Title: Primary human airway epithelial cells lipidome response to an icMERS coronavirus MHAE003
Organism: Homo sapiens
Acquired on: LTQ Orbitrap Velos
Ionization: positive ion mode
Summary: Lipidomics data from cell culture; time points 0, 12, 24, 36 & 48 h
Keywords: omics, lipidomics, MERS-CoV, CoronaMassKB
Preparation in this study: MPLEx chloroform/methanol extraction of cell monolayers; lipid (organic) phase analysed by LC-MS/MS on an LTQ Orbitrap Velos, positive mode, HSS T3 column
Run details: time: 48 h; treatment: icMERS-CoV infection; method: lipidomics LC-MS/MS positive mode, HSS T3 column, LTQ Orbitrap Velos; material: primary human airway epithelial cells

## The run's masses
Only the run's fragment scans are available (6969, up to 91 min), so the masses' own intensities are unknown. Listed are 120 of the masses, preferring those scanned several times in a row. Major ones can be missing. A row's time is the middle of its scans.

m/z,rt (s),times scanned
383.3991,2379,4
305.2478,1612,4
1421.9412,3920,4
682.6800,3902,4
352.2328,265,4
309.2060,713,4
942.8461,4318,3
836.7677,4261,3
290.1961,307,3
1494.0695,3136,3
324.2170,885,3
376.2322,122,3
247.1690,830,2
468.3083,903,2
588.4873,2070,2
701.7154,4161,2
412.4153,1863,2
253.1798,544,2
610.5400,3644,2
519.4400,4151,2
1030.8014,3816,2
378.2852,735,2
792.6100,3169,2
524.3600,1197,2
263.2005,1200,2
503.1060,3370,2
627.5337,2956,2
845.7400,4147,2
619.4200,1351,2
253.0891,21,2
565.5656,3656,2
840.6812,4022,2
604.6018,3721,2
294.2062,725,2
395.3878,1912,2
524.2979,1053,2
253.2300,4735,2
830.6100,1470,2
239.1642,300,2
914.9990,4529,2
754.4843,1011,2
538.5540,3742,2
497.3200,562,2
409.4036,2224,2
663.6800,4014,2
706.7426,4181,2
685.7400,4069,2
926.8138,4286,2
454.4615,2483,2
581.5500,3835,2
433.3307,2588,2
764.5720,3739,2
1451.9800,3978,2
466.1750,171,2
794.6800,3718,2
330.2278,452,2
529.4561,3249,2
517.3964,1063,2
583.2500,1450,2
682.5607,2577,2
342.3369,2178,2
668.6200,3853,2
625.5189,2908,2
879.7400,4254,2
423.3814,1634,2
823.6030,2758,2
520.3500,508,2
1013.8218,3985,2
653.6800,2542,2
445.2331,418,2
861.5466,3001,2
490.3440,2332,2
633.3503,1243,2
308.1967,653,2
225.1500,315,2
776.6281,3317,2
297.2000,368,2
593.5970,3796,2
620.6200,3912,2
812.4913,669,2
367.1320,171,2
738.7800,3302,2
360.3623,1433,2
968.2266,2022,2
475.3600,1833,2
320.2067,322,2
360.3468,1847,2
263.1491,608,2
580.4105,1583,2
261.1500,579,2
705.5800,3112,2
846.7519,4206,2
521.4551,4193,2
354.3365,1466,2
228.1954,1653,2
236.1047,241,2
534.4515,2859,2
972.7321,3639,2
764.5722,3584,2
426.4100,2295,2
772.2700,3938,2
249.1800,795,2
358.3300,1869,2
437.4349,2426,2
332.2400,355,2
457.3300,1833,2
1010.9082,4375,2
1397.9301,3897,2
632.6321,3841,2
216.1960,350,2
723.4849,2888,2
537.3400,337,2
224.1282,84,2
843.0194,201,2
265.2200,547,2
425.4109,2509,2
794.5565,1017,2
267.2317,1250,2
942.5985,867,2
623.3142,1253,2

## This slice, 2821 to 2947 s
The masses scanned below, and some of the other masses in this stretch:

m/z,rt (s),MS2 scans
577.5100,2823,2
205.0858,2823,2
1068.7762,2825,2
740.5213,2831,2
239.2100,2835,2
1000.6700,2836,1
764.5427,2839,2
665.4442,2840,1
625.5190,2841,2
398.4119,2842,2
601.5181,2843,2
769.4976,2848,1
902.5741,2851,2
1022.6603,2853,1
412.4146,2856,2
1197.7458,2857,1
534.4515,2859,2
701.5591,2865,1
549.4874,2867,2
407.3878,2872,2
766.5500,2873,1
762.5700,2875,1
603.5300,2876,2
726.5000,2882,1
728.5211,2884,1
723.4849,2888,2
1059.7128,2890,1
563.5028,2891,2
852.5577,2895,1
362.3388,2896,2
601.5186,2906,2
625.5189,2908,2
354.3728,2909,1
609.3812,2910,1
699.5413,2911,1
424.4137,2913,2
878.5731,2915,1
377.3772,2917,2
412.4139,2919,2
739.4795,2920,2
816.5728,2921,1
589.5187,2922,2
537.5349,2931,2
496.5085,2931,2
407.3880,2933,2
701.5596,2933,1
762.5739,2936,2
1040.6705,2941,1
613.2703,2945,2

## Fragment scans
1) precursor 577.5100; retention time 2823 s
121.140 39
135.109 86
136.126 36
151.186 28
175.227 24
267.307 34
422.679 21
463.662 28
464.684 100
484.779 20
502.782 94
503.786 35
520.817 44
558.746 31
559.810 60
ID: Likely inorganic or metal-containing ion. (p = 0.65)

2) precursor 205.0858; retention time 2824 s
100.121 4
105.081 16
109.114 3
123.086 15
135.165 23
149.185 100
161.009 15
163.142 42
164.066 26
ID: Best ion formula, uncertain: C12H13O3+. A better scan would help confirm this. Some main peaks are unassigned, so the spectrum may be mixed.

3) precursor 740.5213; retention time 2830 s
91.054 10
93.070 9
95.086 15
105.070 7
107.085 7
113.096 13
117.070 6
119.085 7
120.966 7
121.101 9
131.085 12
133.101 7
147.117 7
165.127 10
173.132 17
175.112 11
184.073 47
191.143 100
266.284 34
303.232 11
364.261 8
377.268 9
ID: Probably PE O-36:5;O, C41H74NO8P, as [M+H]+. (p = 0.88).
Assigned peaks: m/z 377.268 C23H37O4+; m/z 364.261 C18H39NO4P+; m/z 303.232 C20H31O2+; m/z 266.284 C18H36N+; m/z 191.143 C13H19O+; m/z 184.073 C5H15NO4P+; m/z 175.112 C12H15O+; m/z 173.132 C13H17+; m/z 165.127 C11H17O+; m/z 147.117 C11H15+; m/z 133.101 C10H13+; m/z 131.085 C10H11+; m/z 121.101 C9H13+; m/z 119.085 C9H11+; m/z 117.070 C9H9+; m/z 113.096 C7H13O+; m/z 107.085 C8H11+; m/z 105.070 C8H9+; m/z 95.086 C7H11+; m/z 93.070 C7H9+; m/z 91.054 C7H7+

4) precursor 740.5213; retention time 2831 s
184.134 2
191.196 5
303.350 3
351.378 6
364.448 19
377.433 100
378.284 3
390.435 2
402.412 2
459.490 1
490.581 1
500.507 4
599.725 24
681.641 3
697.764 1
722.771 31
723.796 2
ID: Best ion formula, uncertain: C41H75NO8P+. Some main peaks are unassigned, so the spectrum may be mixed.

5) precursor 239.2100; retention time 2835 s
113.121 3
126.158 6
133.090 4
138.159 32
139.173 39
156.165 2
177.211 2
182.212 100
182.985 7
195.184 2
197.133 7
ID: The ion is C14H27N2O+. A better scan would help confirm this. Some main peaks are unassigned, so the spectrum may be mixed.

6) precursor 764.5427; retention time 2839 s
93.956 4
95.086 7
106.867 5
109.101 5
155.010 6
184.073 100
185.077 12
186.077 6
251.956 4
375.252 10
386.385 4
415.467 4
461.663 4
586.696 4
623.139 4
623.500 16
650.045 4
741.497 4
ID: Probably PS 34:0, C40H78NO10P, as [M+H]+. (p = 0.87).
Assigned peaks: m/z 623.500 C34H72O7P+; m/z 375.252 C23H35O4+; m/z 184.073 C5H15NO4P+; m/z 155.010 C3H8O5P+; m/z 109.101 C8H13+; m/z 95.086 C7H11+

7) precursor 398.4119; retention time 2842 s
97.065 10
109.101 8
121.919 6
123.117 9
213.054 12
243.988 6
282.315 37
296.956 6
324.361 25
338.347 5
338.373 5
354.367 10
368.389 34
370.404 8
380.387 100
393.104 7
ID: Low-mass fragments fit 123.117 C9H15+, 109.101 C8H13+.

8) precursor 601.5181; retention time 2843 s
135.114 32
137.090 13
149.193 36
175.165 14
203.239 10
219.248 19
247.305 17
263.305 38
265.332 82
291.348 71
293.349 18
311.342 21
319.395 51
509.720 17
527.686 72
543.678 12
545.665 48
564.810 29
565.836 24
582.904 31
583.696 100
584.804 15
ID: Best ion formula, uncertain: C39H69O4+. A better scan would help confirm this.

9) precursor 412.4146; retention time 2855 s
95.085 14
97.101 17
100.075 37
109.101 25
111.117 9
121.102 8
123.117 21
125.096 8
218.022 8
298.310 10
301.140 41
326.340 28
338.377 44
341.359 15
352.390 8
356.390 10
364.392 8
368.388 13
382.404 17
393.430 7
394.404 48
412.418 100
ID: Losses from the precursor: H2O to 394.404, CH2O to 382.404. Low-mass fragments fit 125.096 C8H13O+, 123.117 C9H15+, 121.102 C9H13+, 111.117 C8H15+, 109.101 C8H13+, 97.101 C7H13+, 95.085 C7H11+.

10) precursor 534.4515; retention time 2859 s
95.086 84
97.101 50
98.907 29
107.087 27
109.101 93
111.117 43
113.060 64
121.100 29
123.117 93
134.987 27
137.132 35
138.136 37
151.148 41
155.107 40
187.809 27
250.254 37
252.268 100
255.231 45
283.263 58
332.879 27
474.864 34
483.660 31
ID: Best ion formula, uncertain: C33H60NO4+. (p = 0.59).
Assigned peaks: m/z 283.263 C18H35O2+; m/z 255.231 C16H31O2+; m/z 252.268 C17H34N+; m/z 250.254 C17H32N+; m/z 155.107 C9H15O2+; m/z 151.148 C11H19+; m/z 137.132 C10H17+; m/z 123.117 C9H15+; m/z 121.100 C9H13+; m/z 113.060 C6H9O2+; m/z 111.117 C8H15+; m/z 109.101 C8H13+; m/z 97.101 C7H13+; m/z 95.086 C7H11+

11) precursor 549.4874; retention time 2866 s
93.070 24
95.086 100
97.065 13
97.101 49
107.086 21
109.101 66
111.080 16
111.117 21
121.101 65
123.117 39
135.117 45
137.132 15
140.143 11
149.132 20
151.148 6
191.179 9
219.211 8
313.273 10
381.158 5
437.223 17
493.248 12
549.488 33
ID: C35H65O4+; most likely C35H66O5 as [M+H-H2O]+. No structure assigned. (p = 0.89).
Assigned peaks: m/z 549.488 C35H65O4+ (precursor); m/z 313.273 C19H37O3+; m/z 219.211 C16H27+; m/z 191.179 C14H23+; m/z 151.148 C11H19+; m/z 149.132 C11H17+; m/z 137.132 C10H17+; m/z 135.117 C10H15+; m/z 123.117 C9H15+; m/z 121.101 C9H13+; m/z 111.117 C8H15+; m/z 111.080 C7H11O+; m/z 109.101 C8H13+; m/z 107.086 C8H11+; m/z 97.101 C7H13+; m/z 97.065 C6H9O+; m/z 95.086 C7H11+; m/z 93.070 C7H9+

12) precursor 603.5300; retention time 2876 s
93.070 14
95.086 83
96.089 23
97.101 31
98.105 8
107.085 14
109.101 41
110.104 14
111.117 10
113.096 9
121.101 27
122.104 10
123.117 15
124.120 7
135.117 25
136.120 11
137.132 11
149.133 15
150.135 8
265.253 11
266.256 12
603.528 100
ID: Tentative formulas, best first: C34H71N2O6+, score 0.17. Low-mass fragments fit 149.133 C11H17+, 137.132 C10H17+, 135.117 C10H15+, 123.117 C9H15+, 121.101 C9H13+, 111.117 C8H15+, 109.101 C8H13+, 107.085 C8H11+, 97.101 C7H13+, 95.086 C7H11+, 93.070 C7H9+.

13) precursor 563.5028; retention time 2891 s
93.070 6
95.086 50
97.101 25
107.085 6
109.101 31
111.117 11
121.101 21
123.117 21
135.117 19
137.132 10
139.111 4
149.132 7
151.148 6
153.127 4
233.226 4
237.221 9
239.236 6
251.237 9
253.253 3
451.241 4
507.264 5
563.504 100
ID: Best ion formula, uncertain: C36H67O4+.
Assigned peaks: m/z 563.504 C36H67O4+ (precursor); m/z 253.253 C17H33O+; m/z 251.237 C17H31O+; m/z 239.236 C16H31O+; m/z 237.221 C16H29O+; m/z 233.226 C17H29+; m/z 153.127 C10H17O+; m/z 151.148 C11H19+; m/z 149.132 C11H17+; m/z 139.111 C9H15O+; m/z 137.132 C10H17+; m/z 135.117 C10H15+; m/z 123.117 C9H15+; m/z 121.101 C9H13+; m/z 111.117 C8H15+; m/z 109.101 C8H13+; m/z 107.085 C8H11+; m/z 97.101 C7H13+; m/z 95.086 C7H11+; m/z 93.070 C7H9+

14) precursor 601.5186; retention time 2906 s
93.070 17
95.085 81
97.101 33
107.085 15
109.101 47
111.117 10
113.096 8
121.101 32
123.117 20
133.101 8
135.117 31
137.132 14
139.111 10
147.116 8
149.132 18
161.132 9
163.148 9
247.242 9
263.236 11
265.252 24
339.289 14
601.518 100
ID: C39H69O4+; most likely C39H70O5 as [M+H-H2O]+. No structure assigned. (p = 0.83).
Assigned peaks: m/z 601.518 C39H69O4+ (precursor); m/z 339.289 C21H39O3+; m/z 265.252 C18H33O+; m/z 263.236 C18H31O+; m/z 247.242 C18H31+; m/z 163.148 C12H19+; m/z 161.132 C12H17+; m/z 149.132 C11H17+; m/z 147.116 C11H15+; m/z 139.111 C9H15O+; m/z 137.132 C10H17+; m/z 135.117 C10H15+; m/z 133.101 C10H13+; m/z 123.117 C9H15+; m/z 121.101 C9H13+; m/z 113.096 C7H13O+; m/z 111.117 C8H15+; m/z 109.101 C8H13+; m/z 107.085 C8H11+; m/z 97.101 C7H13+; m/z 95.085 C7H11+; m/z 93.070 C7H9+

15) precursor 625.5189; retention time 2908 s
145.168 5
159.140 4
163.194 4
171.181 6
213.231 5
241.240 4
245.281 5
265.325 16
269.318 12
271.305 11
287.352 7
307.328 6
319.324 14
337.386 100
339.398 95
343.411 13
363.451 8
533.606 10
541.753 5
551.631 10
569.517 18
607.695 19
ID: The ion is C41H69O4+. A better scan would help confirm this. Some main peaks are unassigned, so the spectrum may be mixed.

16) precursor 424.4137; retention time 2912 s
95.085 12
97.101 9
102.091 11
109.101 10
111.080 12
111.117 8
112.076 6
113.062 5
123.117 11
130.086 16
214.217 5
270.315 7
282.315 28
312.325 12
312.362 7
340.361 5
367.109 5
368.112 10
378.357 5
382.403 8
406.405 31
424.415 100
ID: Best ion formula, uncertain: C27H54NO2+. A better scan would help confirm this. (p = 0.77).
Assigned peaks: m/z 424.415 C27H54NO2+ (precursor); m/z 406.405 C27H52NO+ loss of H2O; m/z 382.403 C25H52NO+ loss of C2H2O; m/z 312.362 C21H46N+; m/z 312.325 C20H42NO+; m/z 282.315 C19H40N+; m/z 270.315 C18H40N+; m/z 214.217 C13H28NO+; m/z 130.086 C6H12NO2+; m/z 123.117 C9H15+; m/z 112.076 C6H10NO+; m/z 111.117 C8H15+; m/z 111.080 C7H11O+; m/z 109.101 C8H13+; m/z 102.091 C5H12NO+; m/z 97.101 C7H13+; m/z 95.085 C7H11+

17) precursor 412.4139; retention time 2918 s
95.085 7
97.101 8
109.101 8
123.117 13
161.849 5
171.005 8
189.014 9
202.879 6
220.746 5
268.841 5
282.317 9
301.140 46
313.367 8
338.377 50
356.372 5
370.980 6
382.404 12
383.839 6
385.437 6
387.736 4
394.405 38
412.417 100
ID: C26H54NO2+; most likely C26H53NO2 as [M+H]+. No structure assigned. A better scan would help confirm this. (p = 0.78).
Assigned peaks: m/z 412.417 C26H54NO2+ (precursor); m/z 394.405 C26H52NO+ loss of H2O; m/z 382.404 C25H52NO+ loss of CH2O; m/z 338.377 C23H48N+ loss of C3H6O2; m/z 123.117 C9H15+; m/z 109.101 C8H13+; m/z 97.101 C7H13+; m/z 95.085 C7H11+

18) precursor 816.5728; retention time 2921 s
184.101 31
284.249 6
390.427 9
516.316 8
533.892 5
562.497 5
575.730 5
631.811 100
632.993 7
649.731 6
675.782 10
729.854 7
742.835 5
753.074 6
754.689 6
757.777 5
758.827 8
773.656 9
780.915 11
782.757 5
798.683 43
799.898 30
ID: Best ion formula, uncertain: C44H83NO10P+. This ion alone may not settle the call. Some main peaks are unassigned, so the spectrum may be mixed.

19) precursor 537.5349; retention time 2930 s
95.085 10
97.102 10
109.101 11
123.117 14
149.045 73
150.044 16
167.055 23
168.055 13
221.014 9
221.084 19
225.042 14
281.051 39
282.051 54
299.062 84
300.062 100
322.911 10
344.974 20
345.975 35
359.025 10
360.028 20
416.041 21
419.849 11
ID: Low-mass fragments fit 168.055 C10H6N3+, 123.117 C9H15+, 109.101 C8H13+, 95.085 C7H11+.

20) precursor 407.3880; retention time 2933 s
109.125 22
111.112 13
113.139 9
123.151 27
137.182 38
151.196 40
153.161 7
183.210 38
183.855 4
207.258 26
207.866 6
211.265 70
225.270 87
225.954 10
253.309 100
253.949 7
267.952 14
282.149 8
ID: The ion is C27H51O2+. A better scan would help confirm this. Some main peaks are unassigned, so the spectrum may be mixed.

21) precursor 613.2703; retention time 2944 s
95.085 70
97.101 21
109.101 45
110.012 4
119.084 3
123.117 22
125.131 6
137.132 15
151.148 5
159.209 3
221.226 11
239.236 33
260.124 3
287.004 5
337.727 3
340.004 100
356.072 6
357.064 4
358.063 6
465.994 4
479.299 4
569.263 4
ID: Low-mass fragments fit 137.132 C10H17+, 123.117 C9H15+, 109.101 C8H13+, 97.101 C7H13+, 95.085 C7H11+.

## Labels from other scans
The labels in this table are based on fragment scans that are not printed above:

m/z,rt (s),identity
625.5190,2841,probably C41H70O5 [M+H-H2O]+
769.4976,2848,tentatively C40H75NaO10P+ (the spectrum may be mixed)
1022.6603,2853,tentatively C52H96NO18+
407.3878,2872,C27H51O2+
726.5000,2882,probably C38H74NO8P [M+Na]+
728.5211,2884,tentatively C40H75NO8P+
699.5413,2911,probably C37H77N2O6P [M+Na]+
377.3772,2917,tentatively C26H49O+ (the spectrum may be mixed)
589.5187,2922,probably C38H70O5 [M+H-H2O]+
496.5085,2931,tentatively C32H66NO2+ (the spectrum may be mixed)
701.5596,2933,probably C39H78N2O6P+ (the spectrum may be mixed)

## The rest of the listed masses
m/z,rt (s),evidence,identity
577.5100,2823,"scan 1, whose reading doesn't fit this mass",unknown
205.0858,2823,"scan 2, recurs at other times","tentatively C12H13O3+ (the spectrum may be mixed) (perhaps background, or a peak's tail)"
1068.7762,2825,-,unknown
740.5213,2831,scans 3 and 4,"likely PE O-36:5;O, C41H74NO8P [M+H]+"
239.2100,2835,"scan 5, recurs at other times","probably C14H27N2O+ (the spectrum may be mixed) (perhaps background, or a peak's tail)"
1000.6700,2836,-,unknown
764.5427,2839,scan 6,"likely PS 34:0, C40H78NO10P [M+H]+"
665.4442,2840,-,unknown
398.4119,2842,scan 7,unknown
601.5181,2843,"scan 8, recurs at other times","tentatively C39H69O4+ (perhaps background, or a peak's tail)"
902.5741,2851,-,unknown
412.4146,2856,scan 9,unknown
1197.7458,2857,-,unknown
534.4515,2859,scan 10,tentatively C33H60NO4+
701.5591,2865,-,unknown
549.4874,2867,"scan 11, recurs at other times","probably C35H66O5 [M+H-H2O]+ (perhaps background, or a peak's tail)"
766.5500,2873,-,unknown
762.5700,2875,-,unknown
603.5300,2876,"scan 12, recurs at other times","unknown (perhaps background, or a peak's tail)"
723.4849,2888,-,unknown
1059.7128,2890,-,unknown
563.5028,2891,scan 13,tentatively C36H67O4+
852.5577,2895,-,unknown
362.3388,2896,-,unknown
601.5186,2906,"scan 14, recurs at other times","probably C39H70O5 [M+H-H2O]+ (perhaps background, or a peak's tail)"
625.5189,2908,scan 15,probably C41H69O4+ (the spectrum may be mixed)
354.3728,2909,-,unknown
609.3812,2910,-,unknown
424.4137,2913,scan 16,tentatively C27H54NO2+
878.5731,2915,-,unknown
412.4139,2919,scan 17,probably C26H53NO2 [M+H]+
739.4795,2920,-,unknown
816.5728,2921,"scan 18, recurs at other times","tentatively C44H83NO10P+ (the spectrum may be mixed) (perhaps background, or a peak's tail)"
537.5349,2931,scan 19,unknown
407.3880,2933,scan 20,probably C27H51O2+ (the spectrum may be mixed)
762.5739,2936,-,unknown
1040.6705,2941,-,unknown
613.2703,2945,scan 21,unknown